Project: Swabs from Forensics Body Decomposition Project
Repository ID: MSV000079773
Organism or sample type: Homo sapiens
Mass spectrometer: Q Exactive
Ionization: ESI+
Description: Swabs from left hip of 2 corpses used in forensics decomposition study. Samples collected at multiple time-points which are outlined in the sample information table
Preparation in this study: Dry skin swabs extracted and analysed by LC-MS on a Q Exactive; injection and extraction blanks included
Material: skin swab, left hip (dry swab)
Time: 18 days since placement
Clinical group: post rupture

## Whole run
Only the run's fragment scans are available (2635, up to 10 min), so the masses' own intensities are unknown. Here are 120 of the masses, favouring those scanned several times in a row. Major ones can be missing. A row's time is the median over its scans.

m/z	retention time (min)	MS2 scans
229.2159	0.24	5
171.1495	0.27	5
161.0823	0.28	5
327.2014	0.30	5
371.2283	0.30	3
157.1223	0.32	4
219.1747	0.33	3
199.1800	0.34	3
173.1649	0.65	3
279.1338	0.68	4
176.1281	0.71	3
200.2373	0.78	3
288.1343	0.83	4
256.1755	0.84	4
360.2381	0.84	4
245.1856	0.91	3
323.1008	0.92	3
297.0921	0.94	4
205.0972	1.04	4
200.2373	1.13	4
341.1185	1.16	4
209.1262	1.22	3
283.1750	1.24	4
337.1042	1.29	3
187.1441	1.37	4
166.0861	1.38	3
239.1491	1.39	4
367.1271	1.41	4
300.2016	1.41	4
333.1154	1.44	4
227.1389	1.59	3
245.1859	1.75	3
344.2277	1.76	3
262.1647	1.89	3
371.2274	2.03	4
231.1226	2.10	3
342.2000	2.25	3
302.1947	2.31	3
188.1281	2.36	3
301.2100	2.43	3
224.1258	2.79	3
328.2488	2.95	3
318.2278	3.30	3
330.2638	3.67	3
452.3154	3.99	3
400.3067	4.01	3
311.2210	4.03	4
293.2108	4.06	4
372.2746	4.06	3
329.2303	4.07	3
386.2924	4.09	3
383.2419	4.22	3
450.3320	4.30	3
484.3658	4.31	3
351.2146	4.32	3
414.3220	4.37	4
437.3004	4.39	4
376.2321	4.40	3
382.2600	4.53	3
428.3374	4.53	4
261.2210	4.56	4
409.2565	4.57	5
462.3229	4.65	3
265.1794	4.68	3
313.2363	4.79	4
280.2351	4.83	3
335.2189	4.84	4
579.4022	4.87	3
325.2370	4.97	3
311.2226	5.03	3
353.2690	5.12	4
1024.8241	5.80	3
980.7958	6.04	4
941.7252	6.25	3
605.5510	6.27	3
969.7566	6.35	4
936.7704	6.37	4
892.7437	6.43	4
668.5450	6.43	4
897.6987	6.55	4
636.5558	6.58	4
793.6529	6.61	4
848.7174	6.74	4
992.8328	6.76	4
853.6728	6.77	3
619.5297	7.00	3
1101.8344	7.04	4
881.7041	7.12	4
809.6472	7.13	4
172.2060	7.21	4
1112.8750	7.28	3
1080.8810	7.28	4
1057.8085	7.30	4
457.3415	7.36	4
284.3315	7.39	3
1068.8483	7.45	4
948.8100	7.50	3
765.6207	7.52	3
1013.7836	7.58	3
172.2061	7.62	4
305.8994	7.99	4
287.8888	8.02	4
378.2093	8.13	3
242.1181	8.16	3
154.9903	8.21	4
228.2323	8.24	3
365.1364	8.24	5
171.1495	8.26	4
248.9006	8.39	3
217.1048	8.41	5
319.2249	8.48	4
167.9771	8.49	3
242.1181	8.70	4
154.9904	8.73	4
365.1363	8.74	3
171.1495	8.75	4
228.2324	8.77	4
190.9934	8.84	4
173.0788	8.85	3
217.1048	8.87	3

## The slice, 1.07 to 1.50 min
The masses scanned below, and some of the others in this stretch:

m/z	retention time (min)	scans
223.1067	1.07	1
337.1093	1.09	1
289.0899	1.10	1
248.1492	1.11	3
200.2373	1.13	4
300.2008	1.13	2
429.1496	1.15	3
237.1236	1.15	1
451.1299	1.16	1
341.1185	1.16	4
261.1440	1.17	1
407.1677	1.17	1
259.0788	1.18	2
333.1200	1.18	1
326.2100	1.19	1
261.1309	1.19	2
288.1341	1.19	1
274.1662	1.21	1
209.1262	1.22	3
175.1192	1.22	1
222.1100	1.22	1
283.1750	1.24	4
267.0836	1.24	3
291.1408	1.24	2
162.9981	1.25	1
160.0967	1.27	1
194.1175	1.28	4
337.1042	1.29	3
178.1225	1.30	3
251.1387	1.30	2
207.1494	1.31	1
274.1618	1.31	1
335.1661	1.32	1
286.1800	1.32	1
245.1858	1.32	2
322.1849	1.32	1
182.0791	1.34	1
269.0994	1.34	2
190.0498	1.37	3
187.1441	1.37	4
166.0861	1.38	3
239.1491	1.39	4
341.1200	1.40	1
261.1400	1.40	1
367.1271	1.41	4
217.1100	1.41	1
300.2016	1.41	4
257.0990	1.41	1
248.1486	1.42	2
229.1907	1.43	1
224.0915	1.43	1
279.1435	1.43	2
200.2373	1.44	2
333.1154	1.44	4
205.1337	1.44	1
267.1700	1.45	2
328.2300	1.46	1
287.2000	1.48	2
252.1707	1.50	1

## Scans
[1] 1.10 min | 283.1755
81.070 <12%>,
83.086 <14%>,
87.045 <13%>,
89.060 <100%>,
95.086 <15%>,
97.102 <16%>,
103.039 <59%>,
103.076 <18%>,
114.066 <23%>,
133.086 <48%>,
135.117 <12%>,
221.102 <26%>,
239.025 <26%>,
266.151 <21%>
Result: [M+H]+ of C12H26O7; best candidate, uncertain: Hexaethylene glycol, OCCOCCOCCOCCOCCOCCO. (p = 0.58).
Peak assignments: 221.102 C9H17O6+; 135.117 C10H15+; 133.086 C6H13O3+ (loss of C6H14O4); 103.076 C5H11O2+ (loss of C7H16O5); 103.039 C4H7O3+; 97.102 C7H13+; 95.086 C7H11+; 89.060 C4H9O2+ (loss of C8H18O5); 87.045 C4H7O2+; 83.086 C6H11+; 81.070 C6H9+
Structure candidates for C12H26O7 [M+H]+, most likely first: Hexaethylene glycol, OCCOCCOCCOCCOCCOCCO, p=0.58; something else, p=0.42

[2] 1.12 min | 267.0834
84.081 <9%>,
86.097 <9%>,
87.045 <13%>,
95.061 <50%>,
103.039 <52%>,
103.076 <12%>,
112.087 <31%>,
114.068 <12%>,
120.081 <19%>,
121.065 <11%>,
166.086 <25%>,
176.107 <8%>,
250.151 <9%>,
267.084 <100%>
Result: Fragments with one fitting formula: 121.065 C8H9O+, 112.087 C5H10N3+, 103.076 C5H11O2+, 103.039 C4H7O3+, 87.045 C4H7O2+. Formula candidates: C9H11N6O4+, score 0.22.

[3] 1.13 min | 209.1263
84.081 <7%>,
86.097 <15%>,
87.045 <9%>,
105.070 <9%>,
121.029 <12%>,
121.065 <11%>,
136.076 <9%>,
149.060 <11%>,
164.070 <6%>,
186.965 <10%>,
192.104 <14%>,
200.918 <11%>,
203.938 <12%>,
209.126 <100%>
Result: Ion formula probably C9H18N2NaO2+. This ion alone may not settle the call.

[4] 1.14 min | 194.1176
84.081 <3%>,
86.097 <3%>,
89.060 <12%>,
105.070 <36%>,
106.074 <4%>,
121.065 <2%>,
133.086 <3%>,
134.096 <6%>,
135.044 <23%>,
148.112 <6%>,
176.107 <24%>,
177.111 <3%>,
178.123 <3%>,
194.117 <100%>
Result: Ion C11H16NO2+, likely [M+H]+ of C11H15NO2; structure open. (p = 0.84).
Peak assignments: 194.117 C11H16NO2+ precursor; 176.107 C11H14NO+ (loss of H2O); 148.112 C10H14N+ (loss of CH2O2); 135.044 C8H7O2+ (loss of C3H9N); 134.096 C9H12N+ (loss of C2H4O2); 121.065 C8H9O+ (loss of C3H7NO); 105.070 C8H9+ (loss of C3H7NO2); 86.097 C5H12N+ (loss of C6H4O2); 84.081 C5H10N+ (loss of C6H6O2)

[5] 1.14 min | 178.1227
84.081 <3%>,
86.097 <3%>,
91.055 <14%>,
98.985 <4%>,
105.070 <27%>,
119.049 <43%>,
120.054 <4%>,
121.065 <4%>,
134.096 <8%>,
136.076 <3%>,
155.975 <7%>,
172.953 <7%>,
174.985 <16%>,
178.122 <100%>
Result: Ion C11H16NO+, likely [M+H]+ of C11H15NO; structure open. (p = 0.80).
Peak assignments: 178.122 C11H16NO+ precursor; 136.076 C8H10NO+ (loss of C3H6); 134.096 C9H12N+ (loss of C2H4O); 121.065 C8H9O+ (loss of C3H7N); 119.049 C8H7O+ (loss of C3H9N); 105.070 C8H9+ (loss of C3H7NO); 91.055 C7H7+ (loss of C4H9NO); 86.097 C5H12N+ (loss of C6H4O); 84.081 C5H10N+ (loss of C6H6O)

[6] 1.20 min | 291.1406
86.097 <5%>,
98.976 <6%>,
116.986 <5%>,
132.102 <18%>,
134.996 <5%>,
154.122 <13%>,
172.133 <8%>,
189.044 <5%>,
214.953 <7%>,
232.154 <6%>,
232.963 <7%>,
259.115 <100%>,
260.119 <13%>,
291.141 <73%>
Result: Losses from the precursor: CH4O to 259.115.

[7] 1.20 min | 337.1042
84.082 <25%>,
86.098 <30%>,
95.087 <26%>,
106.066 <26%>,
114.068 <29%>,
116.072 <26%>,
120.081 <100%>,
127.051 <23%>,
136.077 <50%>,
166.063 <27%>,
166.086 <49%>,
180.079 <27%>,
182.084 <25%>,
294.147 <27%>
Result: Fragments with one fitting formula: 120.081 C8H10N+. Often a marker: 120.081 (phenylalanine immonium); isomers are possible.

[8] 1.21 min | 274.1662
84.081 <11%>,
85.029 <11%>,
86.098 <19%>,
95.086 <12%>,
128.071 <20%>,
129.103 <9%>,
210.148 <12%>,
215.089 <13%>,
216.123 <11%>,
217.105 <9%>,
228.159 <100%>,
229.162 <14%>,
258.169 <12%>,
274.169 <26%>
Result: Fragments with one fitting formula: 129.103 C6H13N2O+, 128.071 C6H10NO2+, 95.086 C7H11+, 85.029 C4H5O2+, 84.081 C5H10N+.

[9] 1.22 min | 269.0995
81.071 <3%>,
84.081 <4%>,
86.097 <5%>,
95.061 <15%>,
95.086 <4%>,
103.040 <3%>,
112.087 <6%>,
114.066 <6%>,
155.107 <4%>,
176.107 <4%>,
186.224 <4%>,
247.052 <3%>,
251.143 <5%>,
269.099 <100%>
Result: Fragments with one fitting formula: 114.066 C4H8N3O+, 112.087 C5H10N3+, 95.086 C7H11+, 95.061 C5H7N2+, 86.097 C5H12N+. Often a marker: 86.097 (leucine or isoleucine immonium); isomers are possible.

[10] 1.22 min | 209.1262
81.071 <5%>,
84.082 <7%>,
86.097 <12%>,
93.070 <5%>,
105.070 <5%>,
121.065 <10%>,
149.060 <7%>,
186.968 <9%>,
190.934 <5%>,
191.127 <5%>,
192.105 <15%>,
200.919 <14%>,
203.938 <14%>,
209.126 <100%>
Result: The ion is C9H18N2NaO2+. This ion alone may not settle the call.

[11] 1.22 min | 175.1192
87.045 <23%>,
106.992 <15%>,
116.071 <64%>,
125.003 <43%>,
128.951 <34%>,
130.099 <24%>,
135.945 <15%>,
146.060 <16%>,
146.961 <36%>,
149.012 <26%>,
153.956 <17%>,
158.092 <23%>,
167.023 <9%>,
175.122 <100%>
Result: Losses from the precursor: NH3 to 158.092, CH3NO to 130.099. Fragments with one fitting formula: 158.092 C6H12N3O2+, 116.071 C5H10NO2+.

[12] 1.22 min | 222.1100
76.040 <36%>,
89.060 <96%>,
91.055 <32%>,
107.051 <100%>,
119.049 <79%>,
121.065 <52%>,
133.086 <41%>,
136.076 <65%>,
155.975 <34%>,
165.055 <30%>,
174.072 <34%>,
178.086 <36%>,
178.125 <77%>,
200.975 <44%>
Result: Fragments with one fitting formula: 133.086 C6H13O3+, 89.060 C4H9O2+, 76.040 C2H6NO2+. Often a marker: 133.086 (polyethylene glycol unit), 89.060 (polyethylene glycol unit); isomers are possible.

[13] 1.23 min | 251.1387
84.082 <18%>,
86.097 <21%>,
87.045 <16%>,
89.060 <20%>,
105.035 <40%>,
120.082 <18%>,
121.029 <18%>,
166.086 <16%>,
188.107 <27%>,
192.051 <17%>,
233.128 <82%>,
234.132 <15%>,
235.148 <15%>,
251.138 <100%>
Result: Ion C13H19N2O3+, likely [M+H]+ of C13H18N2O3; structure open. (p = 0.71).
Peak assignments: 251.138 C13H19N2O3+ precursor; 233.128 C13H17N2O2+ (loss of H2O); 188.107 C12H14NO+ (loss of CH5NO2); 166.086 C9H12NO2+ (loss of C4H7NO); 121.029 C7H5O2+ (loss of C6H14N2O); 87.045 C4H7O2+ (loss of C9H12N2O); 86.097 C5H12N+ (loss of C8H7NO3)
Structure candidates for C13H18N2O3 [M+H]+, most likely first: 2-amino-6-(phenylformamido)hexanoic acid, NC(CCCCNC(=O)c1ccccc1)C(=O)O, p=0.31; 6-amino-2-benzamidohexanoic acid, NCCCCC(NC(=O)c1ccccc1)C(=O)O, p=0.28; something else, p=0.41

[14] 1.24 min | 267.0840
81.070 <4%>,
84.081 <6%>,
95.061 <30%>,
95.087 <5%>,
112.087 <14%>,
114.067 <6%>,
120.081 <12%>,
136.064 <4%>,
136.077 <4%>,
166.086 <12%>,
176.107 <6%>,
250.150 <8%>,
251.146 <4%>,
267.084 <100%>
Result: Fragments with one fitting formula: 120.081 C8H10N+, 114.067 C4H8N3O+, 112.087 C5H10N3+, 95.061 C5H7N2+, 84.081 C5H10N+, 81.070 C6H9+. Often a marker: 120.081 (phenylalanine immonium), 84.081 (lysine or pipecolate immonium); isomers are possible.

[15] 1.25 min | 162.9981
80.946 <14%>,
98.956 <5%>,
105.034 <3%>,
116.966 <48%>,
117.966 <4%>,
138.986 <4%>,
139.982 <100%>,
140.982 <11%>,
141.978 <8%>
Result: Reads as inorganic or metal-containing ion. (p = 0.80)

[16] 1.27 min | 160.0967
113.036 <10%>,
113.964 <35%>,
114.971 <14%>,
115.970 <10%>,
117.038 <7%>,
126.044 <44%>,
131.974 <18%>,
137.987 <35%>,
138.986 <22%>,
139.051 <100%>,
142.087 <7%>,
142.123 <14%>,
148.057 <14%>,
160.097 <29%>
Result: Ion formula probably C7H14NO3+. Much of the strong signal is not assigned to this ion.

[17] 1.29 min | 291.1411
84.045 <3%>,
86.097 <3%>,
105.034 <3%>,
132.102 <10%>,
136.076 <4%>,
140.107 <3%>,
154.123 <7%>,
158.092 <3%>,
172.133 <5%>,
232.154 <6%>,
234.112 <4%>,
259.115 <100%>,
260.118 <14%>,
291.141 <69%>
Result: Ion C11H24NaO7+, likely [M+Na]+ of C11H24O7; structure open. This ion alone may not settle the call. (p = 0.78).
Peak assignments: 291.141 C11H24NaO7+ precursor; 259.115 C10H20NaO6+ (loss of CH4O)

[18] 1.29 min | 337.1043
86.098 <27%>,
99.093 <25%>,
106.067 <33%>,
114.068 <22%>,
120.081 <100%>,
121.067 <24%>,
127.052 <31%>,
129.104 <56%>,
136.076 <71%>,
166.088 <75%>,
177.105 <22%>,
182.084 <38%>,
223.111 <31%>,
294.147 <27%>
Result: Fragments with one fitting formula: 120.081 C8H10N+. Often a marker: 120.081 (phenylalanine immonium); isomers are possible.

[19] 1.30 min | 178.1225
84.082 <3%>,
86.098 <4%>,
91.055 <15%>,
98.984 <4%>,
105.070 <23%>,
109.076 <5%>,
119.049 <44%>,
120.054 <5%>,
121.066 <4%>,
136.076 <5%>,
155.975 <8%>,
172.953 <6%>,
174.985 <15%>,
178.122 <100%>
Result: Ion C11H16NO+, likely [M+H]+ of C11H15NO; structure open. (p = 0.80).
Peak assignments: 178.122 C11H16NO+ precursor; 136.076 C8H10NO+ (loss of C3H6); 119.049 C8H7O+ (loss of C3H9N); 105.070 C8H9+ (loss of C3H7NO); 91.055 C7H7+ (loss of C4H9NO); 84.082 C5H10N+ (loss of C6H6O)

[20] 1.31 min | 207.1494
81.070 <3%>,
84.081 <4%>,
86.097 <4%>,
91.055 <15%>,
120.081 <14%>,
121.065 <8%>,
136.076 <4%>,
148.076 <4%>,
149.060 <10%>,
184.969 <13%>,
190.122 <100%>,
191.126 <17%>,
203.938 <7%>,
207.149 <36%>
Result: Ion C12H19N2O+, likely [M+H]+ of C12H18N2O; structure open. (p = 0.93). Likely class: Benzene and substituted derivatives.
Peak assignments: 207.149 C12H19N2O+ precursor; 190.122 C12H16NO+ (loss of NH3); 121.065 C8H9O+ (loss of C4H10N2); 120.081 C8H10N+ (loss of C4H9NO); 91.055 C7H7+ (loss of C5H12N2O); 86.097 C5H12N+ (loss of C7H7NO)
Structure candidates for C12H18N2O [M+H]+, most likely first: N-(4-aminobutyl)-2-phenylacetamide, NCCCCNC(=O)Cc1ccccc1 (in silico), p=0.23; something else, p=0.77

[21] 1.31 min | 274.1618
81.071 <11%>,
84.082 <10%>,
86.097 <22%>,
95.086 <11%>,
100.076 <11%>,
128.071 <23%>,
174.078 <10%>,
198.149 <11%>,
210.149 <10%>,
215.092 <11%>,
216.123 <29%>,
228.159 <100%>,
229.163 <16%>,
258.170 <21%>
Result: Fragments with one fitting formula: 95.086 C7H11+, 86.097 C5H12N+, 81.071 C6H9+. Often a marker: 86.097 (leucine or isoleucine immonium); isomers are possible.

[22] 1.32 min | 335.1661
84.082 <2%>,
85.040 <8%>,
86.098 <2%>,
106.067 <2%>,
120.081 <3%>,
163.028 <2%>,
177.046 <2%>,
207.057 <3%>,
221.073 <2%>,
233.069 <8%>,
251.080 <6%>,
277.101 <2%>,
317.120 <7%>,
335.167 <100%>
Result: Fragments with one fitting formula: 120.081 C8H10N+, 85.040 C3H5N2O+. Often a marker: 120.081 (phenylalanine immonium); isomers are possible.

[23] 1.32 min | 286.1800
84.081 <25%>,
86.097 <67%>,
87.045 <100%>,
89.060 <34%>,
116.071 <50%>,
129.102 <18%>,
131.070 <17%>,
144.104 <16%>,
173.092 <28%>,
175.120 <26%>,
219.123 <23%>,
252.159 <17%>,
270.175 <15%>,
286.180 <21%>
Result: Fragments with one fitting formula: 116.071 C5H10NO2+, 89.060 C4H9O2+, 87.045 C4H7O2+, 86.097 C5H12N+, 84.081 C5H10N+. Often a marker: 89.060 (polyethylene glycol unit), 86.097 (leucine or isoleucine immonium), 84.081 (lysine or pipecolate immonium); isomers are possible.

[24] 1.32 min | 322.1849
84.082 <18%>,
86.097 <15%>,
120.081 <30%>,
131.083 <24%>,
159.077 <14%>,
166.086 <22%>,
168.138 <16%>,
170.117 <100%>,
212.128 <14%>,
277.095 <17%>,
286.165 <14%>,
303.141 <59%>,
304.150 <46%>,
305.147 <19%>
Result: Losses from the precursor: 2 H2O to 286.165. Fragments with one fitting formula: 168.138 C10H18NO+, 159.077 C6H11N2O3+, 120.081 C8H10N+, 86.097 C5H12N+. Often a marker: 120.081 (phenylalanine immonium); isomers are possible.

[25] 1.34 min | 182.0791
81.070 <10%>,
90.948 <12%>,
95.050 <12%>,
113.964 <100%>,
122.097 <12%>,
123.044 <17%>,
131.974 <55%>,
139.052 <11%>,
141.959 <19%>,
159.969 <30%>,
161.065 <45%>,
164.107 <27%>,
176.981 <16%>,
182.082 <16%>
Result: Fragments with one fitting formula: 81.070 C6H9+.

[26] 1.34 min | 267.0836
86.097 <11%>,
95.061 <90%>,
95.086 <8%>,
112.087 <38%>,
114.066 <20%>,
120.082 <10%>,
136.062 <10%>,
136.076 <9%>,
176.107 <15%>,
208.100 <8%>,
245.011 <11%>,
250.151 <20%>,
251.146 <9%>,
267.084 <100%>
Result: Fragments with one fitting formula: 136.076 C8H10NO+, 136.062 C5H6N5+, 114.066 C4H8N3O+, 112.087 C5H10N3+, 95.086 C7H11+. Formula candidates: C9H11N6O4+, score 0.10.

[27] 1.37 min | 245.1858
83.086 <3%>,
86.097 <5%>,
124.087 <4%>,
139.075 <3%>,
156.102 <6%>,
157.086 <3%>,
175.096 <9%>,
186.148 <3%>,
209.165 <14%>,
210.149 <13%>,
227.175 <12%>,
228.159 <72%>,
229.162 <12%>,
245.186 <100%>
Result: Ion C12H25N2O3+, likely [M+H]+ of C12H24N2O3; structure open. (p = 0.97). Likely class: Fatty Acyls.
Peak assignments: 245.186 C12H25N2O3+ precursor; 228.159 C12H22NO3+ (loss of NH3); 227.175 C12H23N2O2+ (loss of H2O); 210.149 C12H20NO2+ (loss of H2O + NH3); 209.165 C12H21N2O+ (loss of 2 H2O); 186.148 C10H20NO2+ (loss of C2H5NO); 157.086 C8H13O3+ (loss of C4H12N2); 156.102 C8H14NO2+ (loss of C4H11NO); 86.097 C5H12N+ (loss of C7H13NO3); 83.086 C6H11+ (loss of C6H14N2O3)
Structure candidates for C12H24N2O3 [M+H]+, most likely first: NCCCCNC(=O)CCCCCCC(=O)O (in silico), p=0.15; N-(6-aminohexanoyl)-6-aminohexanoic acid, NCCCCCC(=O)NCCCCCC(=O)O, p=0.04; something else, p=0.81

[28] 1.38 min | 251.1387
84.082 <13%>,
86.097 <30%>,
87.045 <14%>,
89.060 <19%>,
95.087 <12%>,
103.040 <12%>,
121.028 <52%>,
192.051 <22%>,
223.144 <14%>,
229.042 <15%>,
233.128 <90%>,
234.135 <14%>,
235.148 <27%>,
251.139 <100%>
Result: The ion is C13H19N2O3+. (p = 0.98).
Peak assignments: 251.139 C13H19N2O3+ precursor; 233.128 C13H17N2O2+ (loss of H2O); 223.144 C12H19N2O2+ (loss of CO); 121.028 C7H5O2+ (loss of C6H14N2O); 87.045 C4H7O2+ (loss of C9H12N2O); 86.097 C5H12N+ (loss of C8H7NO3)

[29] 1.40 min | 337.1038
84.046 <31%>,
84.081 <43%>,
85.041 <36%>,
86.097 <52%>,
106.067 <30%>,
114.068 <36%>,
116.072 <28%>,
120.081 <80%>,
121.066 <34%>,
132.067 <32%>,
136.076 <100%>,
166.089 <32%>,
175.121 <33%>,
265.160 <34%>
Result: Fragments with one fitting formula: 136.076 C8H10NO+, 120.081 C8H10N+, 86.097 C5H12N+, 84.081 C5H10N+. Often a marker: 136.076 (tyrosine immonium), 120.081 (phenylalanine immonium), 86.097 (leucine or isoleucine immonium); isomers are possible.

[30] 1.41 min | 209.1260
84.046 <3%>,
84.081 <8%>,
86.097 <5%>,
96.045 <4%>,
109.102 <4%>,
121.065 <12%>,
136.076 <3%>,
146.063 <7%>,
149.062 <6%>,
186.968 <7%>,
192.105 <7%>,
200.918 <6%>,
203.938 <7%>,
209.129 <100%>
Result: Fragments with one fitting formula: 109.102 C8H13+, 86.097 C5H12N+, 84.081 C5H10N+. Often a marker: 86.097 (leucine or isoleucine immonium), 84.081 (lysine or pipecolate immonium); isomers are possible.

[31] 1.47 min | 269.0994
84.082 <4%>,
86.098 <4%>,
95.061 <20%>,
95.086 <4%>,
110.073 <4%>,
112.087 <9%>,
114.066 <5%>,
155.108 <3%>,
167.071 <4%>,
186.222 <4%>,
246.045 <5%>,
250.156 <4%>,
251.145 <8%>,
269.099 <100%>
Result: Fragments with one fitting formula: 114.066 C4H8N3O+, 112.087 C5H10N3+, 95.086 C7H11+, 95.061 C5H7N2+.

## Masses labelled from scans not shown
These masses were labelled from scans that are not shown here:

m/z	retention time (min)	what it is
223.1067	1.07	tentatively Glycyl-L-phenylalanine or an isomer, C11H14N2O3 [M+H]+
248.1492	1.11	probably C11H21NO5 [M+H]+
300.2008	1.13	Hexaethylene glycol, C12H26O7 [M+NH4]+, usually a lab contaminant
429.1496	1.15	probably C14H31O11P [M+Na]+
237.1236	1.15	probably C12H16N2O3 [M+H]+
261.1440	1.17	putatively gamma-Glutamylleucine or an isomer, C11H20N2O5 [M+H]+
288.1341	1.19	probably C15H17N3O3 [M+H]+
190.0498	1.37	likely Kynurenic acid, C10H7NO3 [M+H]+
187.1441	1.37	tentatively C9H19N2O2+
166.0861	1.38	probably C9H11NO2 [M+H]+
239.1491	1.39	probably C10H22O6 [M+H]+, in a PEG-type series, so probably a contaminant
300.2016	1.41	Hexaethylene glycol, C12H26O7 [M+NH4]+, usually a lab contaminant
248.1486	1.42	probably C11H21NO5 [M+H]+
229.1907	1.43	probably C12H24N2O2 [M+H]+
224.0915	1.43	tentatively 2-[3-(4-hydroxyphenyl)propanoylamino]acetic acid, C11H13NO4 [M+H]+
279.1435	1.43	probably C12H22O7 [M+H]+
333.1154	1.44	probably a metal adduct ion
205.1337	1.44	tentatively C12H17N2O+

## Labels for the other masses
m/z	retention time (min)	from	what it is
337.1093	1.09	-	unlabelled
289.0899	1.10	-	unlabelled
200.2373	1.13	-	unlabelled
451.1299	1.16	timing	probably [M+2Na-H]+ of the molecule that gives 429.1496 (C14H31O11P)
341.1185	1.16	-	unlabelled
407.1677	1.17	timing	probably [M+H]+ of the molecule that gives 429.1496 (C14H31O11P)
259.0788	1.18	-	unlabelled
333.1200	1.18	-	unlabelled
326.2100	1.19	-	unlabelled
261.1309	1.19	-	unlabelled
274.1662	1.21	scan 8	unlabelled
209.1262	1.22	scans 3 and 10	tentatively C9H18N2NaO2+
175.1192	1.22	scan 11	unlabelled
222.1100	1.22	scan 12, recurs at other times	unlabelled (perhaps background, or a peak's tail)
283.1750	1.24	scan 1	tentatively Hexaethylene glycol, C12H26O7 [M+H]+, usually a lab contaminant
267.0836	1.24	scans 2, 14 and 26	unlabelled
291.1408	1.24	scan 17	probably C11H24O7 [M+Na]+
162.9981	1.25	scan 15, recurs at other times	probably an inorganic or metal-containing ion (perhaps background, or a peak's tail)
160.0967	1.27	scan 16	tentatively C7H14NO3+ (the spectrum may be mixed)
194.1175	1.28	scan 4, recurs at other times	probably C11H15NO2 [M+H]+ (perhaps background, or a peak's tail)
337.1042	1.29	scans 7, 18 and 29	unlabelled
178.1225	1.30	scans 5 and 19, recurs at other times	probably C11H15NO [M+H]+ (perhaps background, or a peak's tail)
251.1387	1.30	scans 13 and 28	probably C13H18N2O3 [M+H]+
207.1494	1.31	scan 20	probably C12H18N2O [M+H]+
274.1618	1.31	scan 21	unlabelled
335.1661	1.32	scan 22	unlabelled
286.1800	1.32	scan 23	unlabelled
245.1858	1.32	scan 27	probably C12H24N2O3 [M+H]+
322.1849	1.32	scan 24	unlabelled
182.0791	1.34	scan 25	unlabelled
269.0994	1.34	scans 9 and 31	unlabelled
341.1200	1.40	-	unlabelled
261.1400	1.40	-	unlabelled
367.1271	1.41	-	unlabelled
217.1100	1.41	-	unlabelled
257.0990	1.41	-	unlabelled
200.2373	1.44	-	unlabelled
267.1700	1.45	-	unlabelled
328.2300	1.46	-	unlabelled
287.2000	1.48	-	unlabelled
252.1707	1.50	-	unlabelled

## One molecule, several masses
- At 1.15 min, 3 masses probably come from one molecule, C14H31O11P: 429.1496 [M+Na]+, 407.1677 [M+H]+ and 451.1299 [M+2Na-H]+.